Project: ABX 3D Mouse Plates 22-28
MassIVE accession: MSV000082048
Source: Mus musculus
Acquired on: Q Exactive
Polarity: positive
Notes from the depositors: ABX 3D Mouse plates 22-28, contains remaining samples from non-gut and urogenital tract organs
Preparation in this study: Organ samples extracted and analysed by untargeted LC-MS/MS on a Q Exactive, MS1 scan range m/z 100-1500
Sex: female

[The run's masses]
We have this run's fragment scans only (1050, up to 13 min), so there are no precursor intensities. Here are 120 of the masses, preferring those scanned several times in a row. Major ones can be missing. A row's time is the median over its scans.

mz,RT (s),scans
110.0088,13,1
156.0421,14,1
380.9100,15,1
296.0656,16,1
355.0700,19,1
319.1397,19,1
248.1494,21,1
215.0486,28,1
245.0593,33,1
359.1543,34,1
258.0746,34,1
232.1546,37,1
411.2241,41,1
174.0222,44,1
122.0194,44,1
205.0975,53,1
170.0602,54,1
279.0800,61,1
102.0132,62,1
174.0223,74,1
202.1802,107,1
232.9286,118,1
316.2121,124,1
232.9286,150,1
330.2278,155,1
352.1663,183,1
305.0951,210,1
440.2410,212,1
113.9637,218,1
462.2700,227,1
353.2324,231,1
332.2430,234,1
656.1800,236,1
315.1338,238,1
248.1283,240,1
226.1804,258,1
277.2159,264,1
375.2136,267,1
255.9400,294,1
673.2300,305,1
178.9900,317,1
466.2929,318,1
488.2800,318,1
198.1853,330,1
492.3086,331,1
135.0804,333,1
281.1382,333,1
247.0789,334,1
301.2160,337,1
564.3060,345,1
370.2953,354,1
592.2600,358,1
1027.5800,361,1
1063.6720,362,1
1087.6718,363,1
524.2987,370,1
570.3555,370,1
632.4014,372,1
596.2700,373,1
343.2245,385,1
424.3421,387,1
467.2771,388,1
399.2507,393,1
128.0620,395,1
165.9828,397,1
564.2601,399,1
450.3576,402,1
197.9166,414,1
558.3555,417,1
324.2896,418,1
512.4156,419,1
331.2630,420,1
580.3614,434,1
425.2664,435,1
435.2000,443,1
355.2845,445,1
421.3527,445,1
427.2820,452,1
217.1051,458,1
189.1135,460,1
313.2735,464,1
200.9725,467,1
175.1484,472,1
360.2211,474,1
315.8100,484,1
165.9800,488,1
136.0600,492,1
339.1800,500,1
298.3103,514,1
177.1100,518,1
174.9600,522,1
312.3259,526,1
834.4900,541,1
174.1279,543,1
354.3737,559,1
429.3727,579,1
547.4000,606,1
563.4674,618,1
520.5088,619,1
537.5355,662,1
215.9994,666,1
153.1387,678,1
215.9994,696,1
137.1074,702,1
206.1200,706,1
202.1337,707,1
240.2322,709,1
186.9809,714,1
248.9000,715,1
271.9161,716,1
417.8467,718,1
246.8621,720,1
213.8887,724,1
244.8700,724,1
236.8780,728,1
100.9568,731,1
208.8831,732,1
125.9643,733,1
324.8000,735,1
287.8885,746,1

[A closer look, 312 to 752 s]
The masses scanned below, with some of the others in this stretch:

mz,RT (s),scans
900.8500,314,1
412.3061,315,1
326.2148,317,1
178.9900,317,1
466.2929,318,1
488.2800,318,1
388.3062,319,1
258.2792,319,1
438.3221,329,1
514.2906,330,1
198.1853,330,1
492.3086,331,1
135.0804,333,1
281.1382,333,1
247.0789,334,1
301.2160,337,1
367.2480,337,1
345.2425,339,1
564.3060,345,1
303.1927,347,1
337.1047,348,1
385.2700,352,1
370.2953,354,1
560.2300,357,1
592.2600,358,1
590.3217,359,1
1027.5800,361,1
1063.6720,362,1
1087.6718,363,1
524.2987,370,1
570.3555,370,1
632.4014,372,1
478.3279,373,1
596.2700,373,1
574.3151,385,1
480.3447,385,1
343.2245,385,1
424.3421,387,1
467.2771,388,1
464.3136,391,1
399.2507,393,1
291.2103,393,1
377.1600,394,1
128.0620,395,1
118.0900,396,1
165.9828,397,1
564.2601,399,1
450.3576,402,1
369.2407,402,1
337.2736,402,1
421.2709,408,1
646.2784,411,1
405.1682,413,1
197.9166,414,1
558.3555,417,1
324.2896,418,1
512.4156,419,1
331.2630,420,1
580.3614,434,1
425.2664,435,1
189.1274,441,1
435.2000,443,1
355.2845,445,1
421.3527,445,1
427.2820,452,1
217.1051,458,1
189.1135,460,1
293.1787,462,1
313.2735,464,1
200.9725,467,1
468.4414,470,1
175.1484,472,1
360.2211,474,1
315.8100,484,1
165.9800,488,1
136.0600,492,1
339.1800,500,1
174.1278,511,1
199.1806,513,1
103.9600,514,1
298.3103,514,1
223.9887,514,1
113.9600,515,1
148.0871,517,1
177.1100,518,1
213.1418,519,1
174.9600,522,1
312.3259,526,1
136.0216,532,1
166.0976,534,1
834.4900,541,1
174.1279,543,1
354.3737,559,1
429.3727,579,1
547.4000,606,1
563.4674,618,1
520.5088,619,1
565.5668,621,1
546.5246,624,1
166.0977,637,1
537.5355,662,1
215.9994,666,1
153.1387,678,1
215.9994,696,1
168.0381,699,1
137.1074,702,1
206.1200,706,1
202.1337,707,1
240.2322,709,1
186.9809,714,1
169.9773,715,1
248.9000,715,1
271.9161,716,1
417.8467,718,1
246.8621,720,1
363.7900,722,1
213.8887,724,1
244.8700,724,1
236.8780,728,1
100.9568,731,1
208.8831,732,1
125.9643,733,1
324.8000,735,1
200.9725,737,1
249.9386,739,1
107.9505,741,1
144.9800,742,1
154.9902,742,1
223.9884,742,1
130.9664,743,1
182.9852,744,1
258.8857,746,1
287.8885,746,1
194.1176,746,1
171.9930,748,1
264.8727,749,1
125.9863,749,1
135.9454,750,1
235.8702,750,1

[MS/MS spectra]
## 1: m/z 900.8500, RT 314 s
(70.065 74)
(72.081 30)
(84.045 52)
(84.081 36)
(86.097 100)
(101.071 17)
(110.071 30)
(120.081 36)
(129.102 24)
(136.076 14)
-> Low-mass fragments fit 136.076 C8H10NO+, 129.102 C6H13N2O+, 120.081 C8H10N+, 110.071 C5H8N3+, 101.071 C4H9N2O+, 86.097 C5H12N+, 84.081 C5H10N+, 84.045 C4H6NO+, 72.081 C4H10N+, 70.065 C4H8N+.

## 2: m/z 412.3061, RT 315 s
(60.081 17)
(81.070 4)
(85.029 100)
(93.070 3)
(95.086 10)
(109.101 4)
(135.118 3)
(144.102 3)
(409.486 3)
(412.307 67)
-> Fragments are those of a acylcarnitine. Mass fits CAR 16:2;O, C23H41NO5, as [M+H]+.
Assigned peaks:
- m/z 60.081 C3H10N+
- m/z 85.029 C4H5O2+
- m/z 95.086 C7H11+
- m/z 412.307 C23H42NO5+ (precursor)

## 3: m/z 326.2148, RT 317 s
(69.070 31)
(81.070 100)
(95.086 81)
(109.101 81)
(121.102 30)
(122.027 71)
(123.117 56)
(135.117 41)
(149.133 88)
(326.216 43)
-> Likely S-farnesylcysteine, CC(C)=CCCC(C)=CCCC(C)=CCSCC(N)C(=O)O (C18H31NO2S, [M+H]+). Likely class: Prenol lipids.
Assigned peaks:
- m/z 69.070 C5H9+
- m/z 81.070 C6H9+
- m/z 95.086 C7H11+
- m/z 109.101 C8H13+
- m/z 121.102 C9H13+
- m/z 122.027 C3H8NO2S+
- m/z 123.117 C9H15+
- m/z 135.117 C10H15+ (loss of C8H17NO2S)
- m/z 149.133 C11H17+ (loss of C7H15NO2S)
- m/z 326.216 C18H32NO2S+ (precursor)
Candidates for C18H31NO2S [M+H]+, with the chance of each:
- S-farnesylcysteine, CC(C)=CCCC(C)=CCCC(C)=CCSCC(N)C(=O)O, p=0.70
- CC(C)=CCCC(C)=CCCC(C)=CCNC(CS)C(=O)O, p=0.08
- none of these, p=0.22

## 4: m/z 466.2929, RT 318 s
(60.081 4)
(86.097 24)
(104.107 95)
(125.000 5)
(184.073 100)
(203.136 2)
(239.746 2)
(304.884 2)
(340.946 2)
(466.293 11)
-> [M+H]+ of LPC 14:1, C22H44NO7P (rule-based lipid annotation). The chain is known only by its carbons and double bonds.
Assigned peaks:
- m/z 86.097 C5H12N+
- m/z 104.107 C5H14NO+
- m/z 125.000 C2H6O4P+
- m/z 184.073 C5H15NO4P+
- m/z 466.293 C22H45NO7P+ (precursor)

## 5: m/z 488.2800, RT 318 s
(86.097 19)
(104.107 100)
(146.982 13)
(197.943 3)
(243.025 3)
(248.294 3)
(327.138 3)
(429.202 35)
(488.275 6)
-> Best ion formula, uncertain: C26H43NNaO4S+. Another ion of the same compound would help confirm this.
Assigned peaks:
- m/z 86.097 C5H12N+
- m/z 104.107 C5H14NO+

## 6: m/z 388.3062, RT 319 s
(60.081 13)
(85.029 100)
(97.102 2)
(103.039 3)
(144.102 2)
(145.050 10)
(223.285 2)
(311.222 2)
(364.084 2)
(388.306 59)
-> Level 3: CAR 14:0;O | C21H41NO5 | [M+H]+.
Assigned peaks:
- m/z 60.081 C3H10N+
- m/z 85.029 C4H5O2+
- m/z 145.050 C6H9O4+
- m/z 388.306 C21H42NO5+ (precursor)

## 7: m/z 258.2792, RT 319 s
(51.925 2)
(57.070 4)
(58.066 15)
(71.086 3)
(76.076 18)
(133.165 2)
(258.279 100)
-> Ion formula C16H36NO+; adduct and structure open.
Assigned peaks:
- m/z 57.070 C4H9+
- m/z 58.066 C3H8N+
- m/z 71.086 C5H11+ (loss of C11H25NO)
- m/z 76.076 C3H10NO+ (loss of C13H26)
- m/z 258.279 C16H36NO+ (precursor)

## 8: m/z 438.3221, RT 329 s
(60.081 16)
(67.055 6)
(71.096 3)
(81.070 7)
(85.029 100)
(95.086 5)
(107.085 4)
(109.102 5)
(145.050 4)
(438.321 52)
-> Fragments are those of a acylcarnitine. Mass fits CAR 18:3;O, C25H43NO5, as [M+H]+.
Assigned peaks:
- m/z 60.081 C3H10N+
- m/z 67.055 C5H7+
- m/z 81.070 C6H9+
- m/z 85.029 C4H5O2+
- m/z 95.086 C7H11+
- m/z 109.102 C8H13+
- m/z 438.321 C25H44NO5+ (precursor)

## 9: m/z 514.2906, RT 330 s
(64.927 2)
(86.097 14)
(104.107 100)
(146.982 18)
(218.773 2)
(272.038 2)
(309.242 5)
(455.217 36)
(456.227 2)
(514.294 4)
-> Lipid LPC 16:2 (C24H46NO7P, [M+Na]+); chains and positions are not fixed.
Assigned peaks:
- m/z 86.097 C5H12N+
- m/z 104.107 C5H14NO+
- m/z 146.982 C2H5NaO4P+
- m/z 309.242 C19H33O3+
- m/z 455.217 C21H37NaO7P+ (loss of C3H9N)
- m/z 514.294 C24H46NNaO7P+ (precursor)

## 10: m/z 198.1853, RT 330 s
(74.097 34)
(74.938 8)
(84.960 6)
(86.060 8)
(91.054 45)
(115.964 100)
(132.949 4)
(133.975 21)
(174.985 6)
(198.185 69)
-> Best ion formula, uncertain: C12H24NO+. A better scan would help confirm this.

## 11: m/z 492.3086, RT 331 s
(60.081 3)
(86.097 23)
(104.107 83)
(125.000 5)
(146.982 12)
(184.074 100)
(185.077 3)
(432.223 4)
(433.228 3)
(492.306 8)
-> Appears at about the same time as scan 9, and together they fit one molecule, C24H46NO7P, as [M+Na]+ there and [M+H]+ here. Tentatively the lipid LPC 16:2 (C24H46NO7P, [M+H]+).
Assigned peaks:
- m/z 86.097 C5H12N+
- m/z 104.107 C5H14NO+
- m/z 125.000 C2H6O4P+
- m/z 184.074 C5H15NO4P+
- m/z 492.306 C24H47NO7P+ (precursor)

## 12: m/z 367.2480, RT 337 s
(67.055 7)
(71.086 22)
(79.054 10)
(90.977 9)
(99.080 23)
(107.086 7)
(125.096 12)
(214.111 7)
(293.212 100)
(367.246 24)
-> Ion formula C21H35O5+; adduct and structure open. A better scan would help confirm this.
Assigned peaks:
- m/z 67.055 C5H7+
- m/z 71.086 C5H11+
- m/z 79.054 C6H7+
- m/z 99.080 C6H11O+
- m/z 107.086 C8H11+
- m/z 125.096 C8H13O+
- m/z 293.212 C18H29O3+ (loss of C3H6O2)
- m/z 367.246 C21H35O5+ (precursor)

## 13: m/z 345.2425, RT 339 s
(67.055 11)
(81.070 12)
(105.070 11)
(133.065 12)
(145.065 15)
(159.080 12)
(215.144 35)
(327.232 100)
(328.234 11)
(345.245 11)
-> Ion formula C22H33O3+; adduct and structure open. A better scan would help confirm this.
Assigned peaks:
- m/z 67.055 C5H7+
- m/z 81.070 C6H9+
- m/z 105.070 C8H9+
- m/z 133.065 C9H9O+
- m/z 145.065 C10H9O+
- m/z 159.080 C11H11O+ (loss of C11H22O2)
- m/z 215.144 C15H19O+ (loss of C7H14O2)
- m/z 327.232 C22H31O2+ (loss of H2O)
- m/z 345.245 C22H33O3+ (precursor)

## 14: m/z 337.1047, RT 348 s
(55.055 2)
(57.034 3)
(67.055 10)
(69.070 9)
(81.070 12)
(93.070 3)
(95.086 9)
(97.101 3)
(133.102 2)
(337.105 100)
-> Ion C18H18NaO5+, likely [M+Na]+ of C18H18O5; structure open.
Assigned peaks:
- m/z 55.055 C4H7+
- m/z 57.034 C3H5O+
- m/z 67.055 C5H7+
- m/z 69.070 C5H9+
- m/z 81.070 C6H9+
- m/z 93.070 C7H9+
- m/z 95.086 C7H11+
- m/z 97.101 C7H13+
- m/z 133.102 C10H13+
- m/z 337.105 C18H18NaO5+ (precursor)

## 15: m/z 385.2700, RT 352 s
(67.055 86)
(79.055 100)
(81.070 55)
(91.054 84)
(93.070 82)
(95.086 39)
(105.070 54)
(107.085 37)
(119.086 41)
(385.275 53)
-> Formula candidates: C23H38NaO3+ 0.21. Low-mass fragments fit 119.086 C9H11+, 107.085 C8H11+, 105.070 C8H9+, 95.086 C7H11+, 93.070 C7H9+, 91.054 C7H7+, 81.070 C6H9+, 79.055 C6H7+, 67.055 C5H7+.

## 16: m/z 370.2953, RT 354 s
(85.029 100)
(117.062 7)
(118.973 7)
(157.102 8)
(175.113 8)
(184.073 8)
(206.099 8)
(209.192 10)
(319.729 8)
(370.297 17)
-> Best ion formula, uncertain: C21H40NO4+.
Assigned peaks:
- m/z 85.029 C4H5O2+
- m/z 157.102 C12H13+
- m/z 370.297 C21H40NO4+ (precursor)

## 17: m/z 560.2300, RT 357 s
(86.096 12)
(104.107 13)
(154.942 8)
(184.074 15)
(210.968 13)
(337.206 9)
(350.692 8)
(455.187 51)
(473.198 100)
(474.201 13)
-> Low-mass fragments fit 104.107 C5H14NO+, 86.096 C5H12N+.

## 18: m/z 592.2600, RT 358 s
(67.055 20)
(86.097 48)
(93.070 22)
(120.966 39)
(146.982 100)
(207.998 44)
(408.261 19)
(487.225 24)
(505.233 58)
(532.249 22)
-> Low-mass fragments fit 93.070 C7H9+, 86.097 C5H12N+, 67.055 C5H7+.

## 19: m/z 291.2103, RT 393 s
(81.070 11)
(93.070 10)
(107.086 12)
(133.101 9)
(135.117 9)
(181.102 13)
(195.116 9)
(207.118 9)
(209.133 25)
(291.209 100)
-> Best ion formula, uncertain: C22H27+.
Assigned peaks:
- m/z 81.070 C6H9+
- m/z 93.070 C7H9+ (loss of C15H18)
- m/z 107.086 C8H11+ (loss of C14H16)
- m/z 133.101 C10H13+ (loss of C12H14)
- m/z 135.117 C10H15+ (loss of C12H12)
- m/z 181.102 C14H13+ (loss of C8H14)
- m/z 207.118 C16H15+ (loss of C6H12)
- m/z 209.133 C16H17+ (loss of C6H10)
- m/z 291.209 C22H27+ (precursor)

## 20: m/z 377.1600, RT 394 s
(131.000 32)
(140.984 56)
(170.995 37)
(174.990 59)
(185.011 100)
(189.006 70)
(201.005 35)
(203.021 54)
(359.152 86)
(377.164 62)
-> Reads as metal adduct ion.

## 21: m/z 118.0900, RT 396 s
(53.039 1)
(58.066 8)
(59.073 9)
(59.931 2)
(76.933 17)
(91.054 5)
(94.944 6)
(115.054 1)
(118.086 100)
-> No annotation.

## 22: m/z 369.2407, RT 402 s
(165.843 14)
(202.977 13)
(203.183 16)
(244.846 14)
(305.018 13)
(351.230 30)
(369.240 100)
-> Best ion formula, uncertain: C22H34NaO3+. A better scan would help confirm this.

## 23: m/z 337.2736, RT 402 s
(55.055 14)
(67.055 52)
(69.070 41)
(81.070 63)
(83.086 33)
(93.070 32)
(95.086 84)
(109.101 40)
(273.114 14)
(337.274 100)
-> Tentatively the lipid MG 18:2 (C21H38O4, [M+H-H2O]+).
Assigned peaks:
- m/z 55.055 C4H7+
- m/z 67.055 C5H7+
- m/z 69.070 C5H9+
- m/z 81.070 C6H9+
- m/z 83.086 C6H11+
- m/z 93.070 C7H9+
- m/z 95.086 C7H11+
- m/z 109.101 C8H13+
- m/z 337.274 C21H37O3+ (precursor)

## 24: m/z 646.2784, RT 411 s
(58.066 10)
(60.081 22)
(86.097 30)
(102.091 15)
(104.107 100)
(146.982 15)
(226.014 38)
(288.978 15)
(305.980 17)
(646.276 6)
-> Low-mass fragments fit 104.107 C5H14NO+, 102.091 C5H12NO+, 86.097 C5H12N+, 60.081 C3H10N+, 58.066 C3H8N+.

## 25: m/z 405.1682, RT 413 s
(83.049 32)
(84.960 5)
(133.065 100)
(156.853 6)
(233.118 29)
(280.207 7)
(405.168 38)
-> Formula candidates: C25H25O5+ 0.13. Low-mass fragments fit 83.049 C5H7O+.

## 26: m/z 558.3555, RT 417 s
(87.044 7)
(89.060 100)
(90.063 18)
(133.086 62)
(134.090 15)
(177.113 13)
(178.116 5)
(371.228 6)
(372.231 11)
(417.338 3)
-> Low-mass fragments fit 133.086 C6H13O3+, 89.060 C4H9O2+, 87.044 C4H7O2+.

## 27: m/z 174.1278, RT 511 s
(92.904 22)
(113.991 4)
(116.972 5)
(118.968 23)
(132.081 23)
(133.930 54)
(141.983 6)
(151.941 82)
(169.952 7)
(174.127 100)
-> Ion formula C12H16N+; adduct and structure open. A better scan would help confirm this.

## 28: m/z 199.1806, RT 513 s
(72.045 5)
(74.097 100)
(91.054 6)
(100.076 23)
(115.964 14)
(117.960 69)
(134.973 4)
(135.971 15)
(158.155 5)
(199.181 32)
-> Ion C11H23N2O+, likely [M+H]+ of C11H22N2O; structure open. Likely class: Organic carbonic acids and derivatives.
Assigned peaks:
- m/z 72.045 C3H6NO+ (loss of C8H17N)
- m/z 74.097 C4H12N+ (loss of C7H11NO)
- m/z 91.054 C7H7+
- m/z 100.076 C5H10NO+ (loss of C6H13N)
- m/z 158.155 C9H20NO+ (loss of C2H3N)
- m/z 199.181 C11H23N2O+ (precursor)
Candidates for C11H22N2O [M+H]+, with the chance of each:
- 3-cyclohexyl-1,1-diethylurea, CCN(CC)C(=O)NC1CCCCC1, p=0.49
- none of these, p=0.51

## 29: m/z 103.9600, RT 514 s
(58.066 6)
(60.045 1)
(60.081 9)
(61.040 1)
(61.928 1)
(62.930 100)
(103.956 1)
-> Reads as inorganic or metal-containing ion.

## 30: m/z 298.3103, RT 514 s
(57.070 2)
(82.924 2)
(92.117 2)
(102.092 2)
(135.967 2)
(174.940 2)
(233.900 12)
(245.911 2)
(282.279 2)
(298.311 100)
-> Best ion formula, uncertain: C19H40NO+.

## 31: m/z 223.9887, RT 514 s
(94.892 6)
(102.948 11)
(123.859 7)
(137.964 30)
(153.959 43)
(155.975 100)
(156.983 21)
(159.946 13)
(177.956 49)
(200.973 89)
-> Reads as inorganic or metal-containing ion.

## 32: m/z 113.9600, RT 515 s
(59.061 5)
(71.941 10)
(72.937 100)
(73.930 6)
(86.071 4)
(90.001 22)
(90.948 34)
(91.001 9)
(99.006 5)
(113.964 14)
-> Reads as inorganic or metal-containing ion. A better scan would help confirm this.

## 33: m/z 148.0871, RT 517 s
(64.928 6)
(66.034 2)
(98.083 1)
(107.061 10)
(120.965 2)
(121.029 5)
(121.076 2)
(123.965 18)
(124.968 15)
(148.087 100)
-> Best ion formula, uncertain: C8H10N3+.

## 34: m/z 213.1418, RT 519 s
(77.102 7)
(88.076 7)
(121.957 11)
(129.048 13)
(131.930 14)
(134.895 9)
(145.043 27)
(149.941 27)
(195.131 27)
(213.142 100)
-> Neutral losses: H2O to 195.131.

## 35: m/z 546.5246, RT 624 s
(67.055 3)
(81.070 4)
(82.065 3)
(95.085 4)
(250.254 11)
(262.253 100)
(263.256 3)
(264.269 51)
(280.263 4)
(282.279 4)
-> Level 3: Cer 36:2;O2 | C36H69NO3 | [M+H-H2O]+. Sum composition; the individual chains are not resolved.
Assigned peaks:
- m/z 95.085 C7H11+
- m/z 250.254 C17H32N+
- m/z 262.253 C18H32N+
- m/z 264.269 C18H34N+
- m/z 280.263 C18H34NO+

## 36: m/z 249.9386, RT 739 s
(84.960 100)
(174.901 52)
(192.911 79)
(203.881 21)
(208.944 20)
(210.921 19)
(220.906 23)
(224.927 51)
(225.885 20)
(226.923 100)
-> Reads as inorganic or metal-containing ion.

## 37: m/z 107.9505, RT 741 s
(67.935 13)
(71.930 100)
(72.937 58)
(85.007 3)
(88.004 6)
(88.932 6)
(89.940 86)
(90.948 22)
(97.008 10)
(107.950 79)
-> Reads as inorganic or metal-containing ion.

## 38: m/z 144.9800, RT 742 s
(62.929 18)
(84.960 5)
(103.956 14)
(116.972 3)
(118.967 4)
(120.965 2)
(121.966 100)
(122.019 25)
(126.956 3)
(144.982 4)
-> Reads as inorganic or metal-containing ion.

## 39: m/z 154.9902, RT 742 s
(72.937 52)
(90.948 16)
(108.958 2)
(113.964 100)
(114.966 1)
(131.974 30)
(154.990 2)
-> Reads as inorganic or metal-containing ion.

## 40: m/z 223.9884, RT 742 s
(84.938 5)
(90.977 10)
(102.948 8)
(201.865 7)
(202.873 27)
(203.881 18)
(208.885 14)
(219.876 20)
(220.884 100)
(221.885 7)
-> Reads as inorganic or metal-containing ion.

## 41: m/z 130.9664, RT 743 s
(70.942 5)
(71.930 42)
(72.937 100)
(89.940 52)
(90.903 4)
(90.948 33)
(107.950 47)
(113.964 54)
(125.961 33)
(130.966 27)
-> Reads as inorganic or metal-containing ion.

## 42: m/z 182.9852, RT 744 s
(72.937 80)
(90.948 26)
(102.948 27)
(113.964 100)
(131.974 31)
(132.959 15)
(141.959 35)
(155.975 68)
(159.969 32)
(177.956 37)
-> Reads as inorganic or metal-containing ion.

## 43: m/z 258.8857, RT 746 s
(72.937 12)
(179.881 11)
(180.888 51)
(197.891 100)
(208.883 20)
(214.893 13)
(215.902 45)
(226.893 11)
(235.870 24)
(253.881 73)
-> Reads as inorganic or metal-containing ion.

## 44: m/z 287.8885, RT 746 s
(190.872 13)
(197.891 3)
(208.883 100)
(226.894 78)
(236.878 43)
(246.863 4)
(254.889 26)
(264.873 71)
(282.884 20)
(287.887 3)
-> Reads as inorganic or metal-containing ion.

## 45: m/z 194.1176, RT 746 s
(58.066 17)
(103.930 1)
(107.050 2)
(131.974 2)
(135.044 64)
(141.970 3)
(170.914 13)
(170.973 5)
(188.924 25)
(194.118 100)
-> [M]+ of C11H16NO2; a weak lead is (4-carboxyphenyl)methyl-trimethylazanium, C[N+](C)(C)Cc1ccc(C(=O)O)cc1 or something close to it. Likely class: Benzene and substituted derivatives.
Assigned peaks:
- m/z 58.066 C3H8N+ (loss of C8H8O2)
- m/z 135.044 C8H7O2+ (loss of C3H9N)
- m/z 194.118 C11H16NO2+ (precursor)
Candidates for C11H16NO2 [M]+, with the chance of each:
- (4-carboxyphenyl)methyl-trimethylazanium, C[N+](C)(C)Cc1ccc(C(=O)O)cc1, p=0.40
- (3-carboxyphenyl)methyl-trimethylazanium, C[N+](C)(C)Cc1cccc(C(=O)O)c1, p=0.03
- none of these, p=0.57

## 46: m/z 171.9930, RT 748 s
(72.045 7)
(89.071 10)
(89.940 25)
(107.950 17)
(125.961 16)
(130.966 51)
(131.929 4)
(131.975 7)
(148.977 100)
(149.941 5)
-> Reads as inorganic or metal-containing ion.

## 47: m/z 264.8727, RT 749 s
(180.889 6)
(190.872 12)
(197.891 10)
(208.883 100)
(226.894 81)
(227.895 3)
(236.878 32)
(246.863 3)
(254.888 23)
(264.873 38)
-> Reads as inorganic or metal-containing ion.

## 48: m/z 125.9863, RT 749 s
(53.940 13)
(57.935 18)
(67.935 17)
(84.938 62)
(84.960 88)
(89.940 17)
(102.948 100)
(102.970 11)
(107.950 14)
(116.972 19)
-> Reads as inorganic or metal-containing ion.

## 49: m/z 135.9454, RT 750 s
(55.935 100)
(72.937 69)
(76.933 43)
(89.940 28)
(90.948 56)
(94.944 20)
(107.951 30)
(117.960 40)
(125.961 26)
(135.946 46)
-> Reads as inorganic or metal-containing ion.

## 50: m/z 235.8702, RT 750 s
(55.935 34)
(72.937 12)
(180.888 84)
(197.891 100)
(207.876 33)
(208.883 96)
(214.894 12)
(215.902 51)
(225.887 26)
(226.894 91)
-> Reads as inorganic or metal-containing ion.

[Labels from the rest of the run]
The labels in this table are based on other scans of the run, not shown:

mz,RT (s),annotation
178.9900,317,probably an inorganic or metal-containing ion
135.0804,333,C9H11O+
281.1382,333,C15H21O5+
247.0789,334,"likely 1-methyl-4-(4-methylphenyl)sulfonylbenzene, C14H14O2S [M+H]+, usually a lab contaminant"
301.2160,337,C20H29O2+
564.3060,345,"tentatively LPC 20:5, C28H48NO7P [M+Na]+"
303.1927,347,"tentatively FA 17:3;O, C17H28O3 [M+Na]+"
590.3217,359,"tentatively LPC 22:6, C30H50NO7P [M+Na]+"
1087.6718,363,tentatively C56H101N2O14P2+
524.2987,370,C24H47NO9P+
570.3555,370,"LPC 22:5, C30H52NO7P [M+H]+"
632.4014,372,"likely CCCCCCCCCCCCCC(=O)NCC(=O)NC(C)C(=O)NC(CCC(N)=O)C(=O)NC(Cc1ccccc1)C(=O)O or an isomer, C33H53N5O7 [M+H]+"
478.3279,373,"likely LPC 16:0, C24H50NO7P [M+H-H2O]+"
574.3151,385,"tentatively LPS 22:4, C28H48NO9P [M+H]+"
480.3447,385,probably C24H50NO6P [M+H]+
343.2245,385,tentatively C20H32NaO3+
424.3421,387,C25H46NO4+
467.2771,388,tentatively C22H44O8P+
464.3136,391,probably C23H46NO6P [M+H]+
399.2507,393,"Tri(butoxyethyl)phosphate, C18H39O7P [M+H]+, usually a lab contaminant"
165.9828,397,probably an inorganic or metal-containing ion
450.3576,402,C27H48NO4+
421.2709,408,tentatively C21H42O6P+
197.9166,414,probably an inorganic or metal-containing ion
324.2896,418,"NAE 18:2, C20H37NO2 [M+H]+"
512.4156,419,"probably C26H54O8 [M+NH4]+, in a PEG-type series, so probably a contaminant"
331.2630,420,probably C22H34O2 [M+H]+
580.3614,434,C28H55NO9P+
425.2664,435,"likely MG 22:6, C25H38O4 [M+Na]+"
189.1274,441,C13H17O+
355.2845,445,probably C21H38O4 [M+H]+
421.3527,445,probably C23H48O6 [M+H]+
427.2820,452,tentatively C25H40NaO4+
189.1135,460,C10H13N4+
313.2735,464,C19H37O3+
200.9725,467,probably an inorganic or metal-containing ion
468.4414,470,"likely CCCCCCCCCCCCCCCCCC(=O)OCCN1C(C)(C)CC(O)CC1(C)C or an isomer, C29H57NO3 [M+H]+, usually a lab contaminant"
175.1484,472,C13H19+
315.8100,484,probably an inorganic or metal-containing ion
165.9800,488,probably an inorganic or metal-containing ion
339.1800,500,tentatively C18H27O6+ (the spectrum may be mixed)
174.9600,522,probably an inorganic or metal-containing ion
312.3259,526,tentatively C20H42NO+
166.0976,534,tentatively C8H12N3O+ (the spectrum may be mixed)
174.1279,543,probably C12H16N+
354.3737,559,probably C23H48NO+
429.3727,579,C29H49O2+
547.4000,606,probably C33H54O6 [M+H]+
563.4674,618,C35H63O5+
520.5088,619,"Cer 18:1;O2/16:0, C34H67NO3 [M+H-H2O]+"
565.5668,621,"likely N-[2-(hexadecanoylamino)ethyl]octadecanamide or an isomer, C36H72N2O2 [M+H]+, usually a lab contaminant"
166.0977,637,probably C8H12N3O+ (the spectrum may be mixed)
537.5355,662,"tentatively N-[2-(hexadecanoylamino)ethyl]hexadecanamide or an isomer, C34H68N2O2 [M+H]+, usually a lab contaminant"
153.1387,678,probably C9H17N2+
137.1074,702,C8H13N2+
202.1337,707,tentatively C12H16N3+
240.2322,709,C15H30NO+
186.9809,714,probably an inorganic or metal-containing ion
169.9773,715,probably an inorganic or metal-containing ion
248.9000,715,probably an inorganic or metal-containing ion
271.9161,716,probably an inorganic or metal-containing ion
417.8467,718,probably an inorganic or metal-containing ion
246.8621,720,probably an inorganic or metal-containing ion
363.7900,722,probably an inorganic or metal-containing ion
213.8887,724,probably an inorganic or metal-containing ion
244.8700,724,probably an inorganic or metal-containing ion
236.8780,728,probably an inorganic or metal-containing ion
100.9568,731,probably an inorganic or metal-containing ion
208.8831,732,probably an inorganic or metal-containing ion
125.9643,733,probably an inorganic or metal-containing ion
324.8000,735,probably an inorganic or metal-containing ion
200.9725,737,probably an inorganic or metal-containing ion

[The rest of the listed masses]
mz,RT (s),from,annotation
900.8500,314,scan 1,no label
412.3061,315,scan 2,"CAR 16:2;O, C23H41NO5 [M+H]+"
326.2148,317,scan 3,"likely S-farnesylcysteine, C18H31NO2S [M+H]+"
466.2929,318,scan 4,"LPC 14:1, C22H44NO7P [M+H]+"
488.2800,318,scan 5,tentatively C26H43NNaO4S+
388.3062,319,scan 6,"CAR 14:0;O, C21H41NO5 [M+H]+"
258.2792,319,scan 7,C16H36NO+
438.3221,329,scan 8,"CAR 18:3;O, C25H43NO5 [M+H]+"
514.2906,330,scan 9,"LPC 16:2, C24H46NO7P [M+Na]+"
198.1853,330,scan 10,tentatively C12H24NO+
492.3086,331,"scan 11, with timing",probably [M+H]+ of the molecule that gives 514.2906 (LPC 16:2)
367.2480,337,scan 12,probably C21H35O5+
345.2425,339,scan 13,probably C22H33O3+
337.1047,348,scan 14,probably C18H18O5 [M+Na]+
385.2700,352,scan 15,no label
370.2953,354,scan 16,tentatively C21H40NO4+
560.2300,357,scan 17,no label
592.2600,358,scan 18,no label
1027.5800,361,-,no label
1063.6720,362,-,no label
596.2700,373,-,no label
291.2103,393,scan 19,tentatively C22H27+
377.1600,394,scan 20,probably a metal adduct ion
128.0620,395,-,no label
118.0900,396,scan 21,no label
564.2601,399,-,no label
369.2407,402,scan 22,tentatively C22H34NaO3+
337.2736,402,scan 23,"tentatively MG 18:2, C21H38O4 [M+H-H2O]+"
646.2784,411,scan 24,no label
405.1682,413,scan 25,no label
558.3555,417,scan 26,no label
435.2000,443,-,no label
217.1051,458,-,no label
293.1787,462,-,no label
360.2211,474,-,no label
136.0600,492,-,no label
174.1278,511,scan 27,probably C12H16N+
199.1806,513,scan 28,probably C11H22N2O [M+H]+
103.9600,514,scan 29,probably an inorganic or metal-containing ion
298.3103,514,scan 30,tentatively C19H40NO+
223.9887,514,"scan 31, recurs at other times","probably an inorganic or metal-containing ion (perhaps background, or a peak's tail)"
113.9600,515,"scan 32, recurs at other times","probably an inorganic or metal-containing ion (perhaps background, or a peak's tail)"
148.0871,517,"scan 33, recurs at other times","tentatively C8H10N3+ (perhaps background, or a peak's tail)"
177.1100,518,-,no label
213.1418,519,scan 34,no label
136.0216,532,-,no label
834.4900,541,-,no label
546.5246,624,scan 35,"Cer 36:2;O2, C36H69NO3 [M+H-H2O]+"
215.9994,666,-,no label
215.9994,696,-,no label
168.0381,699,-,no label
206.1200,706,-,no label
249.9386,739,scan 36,probably an inorganic or metal-containing ion
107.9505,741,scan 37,probably an inorganic or metal-containing ion
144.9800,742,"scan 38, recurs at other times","probably an inorganic or metal-containing ion (perhaps background, or a peak's tail)"
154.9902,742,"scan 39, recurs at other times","probably an inorganic or metal-containing ion (perhaps background, or a peak's tail)"
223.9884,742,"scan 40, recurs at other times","probably an inorganic or metal-containing ion (perhaps background, or a peak's tail)"
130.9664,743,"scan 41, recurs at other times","probably an inorganic or metal-containing ion (perhaps background, or a peak's tail)"
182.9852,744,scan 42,probably an inorganic or metal-containing ion
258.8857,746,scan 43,probably an inorganic or metal-containing ion
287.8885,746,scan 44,probably an inorganic or metal-containing ion
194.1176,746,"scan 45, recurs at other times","tentatively (4-carboxyphenyl)methyl-trimethylazanium or an isomer, C11H16NO2 [M]+, usually a lab contaminant (perhaps background, or a peak's tail)"
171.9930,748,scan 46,probably an inorganic or metal-containing ion
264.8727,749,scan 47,probably an inorganic or metal-containing ion
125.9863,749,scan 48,probably an inorganic or metal-containing ion
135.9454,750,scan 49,probably an inorganic or metal-containing ion
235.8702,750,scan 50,probably an inorganic or metal-containing ion

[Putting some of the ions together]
- At 330 s, 2 masses probably come from one molecule, LPC 16:2 (C24H46NO7P): 514.2906 [M+Na]+ and 492.3086 [M+H]+.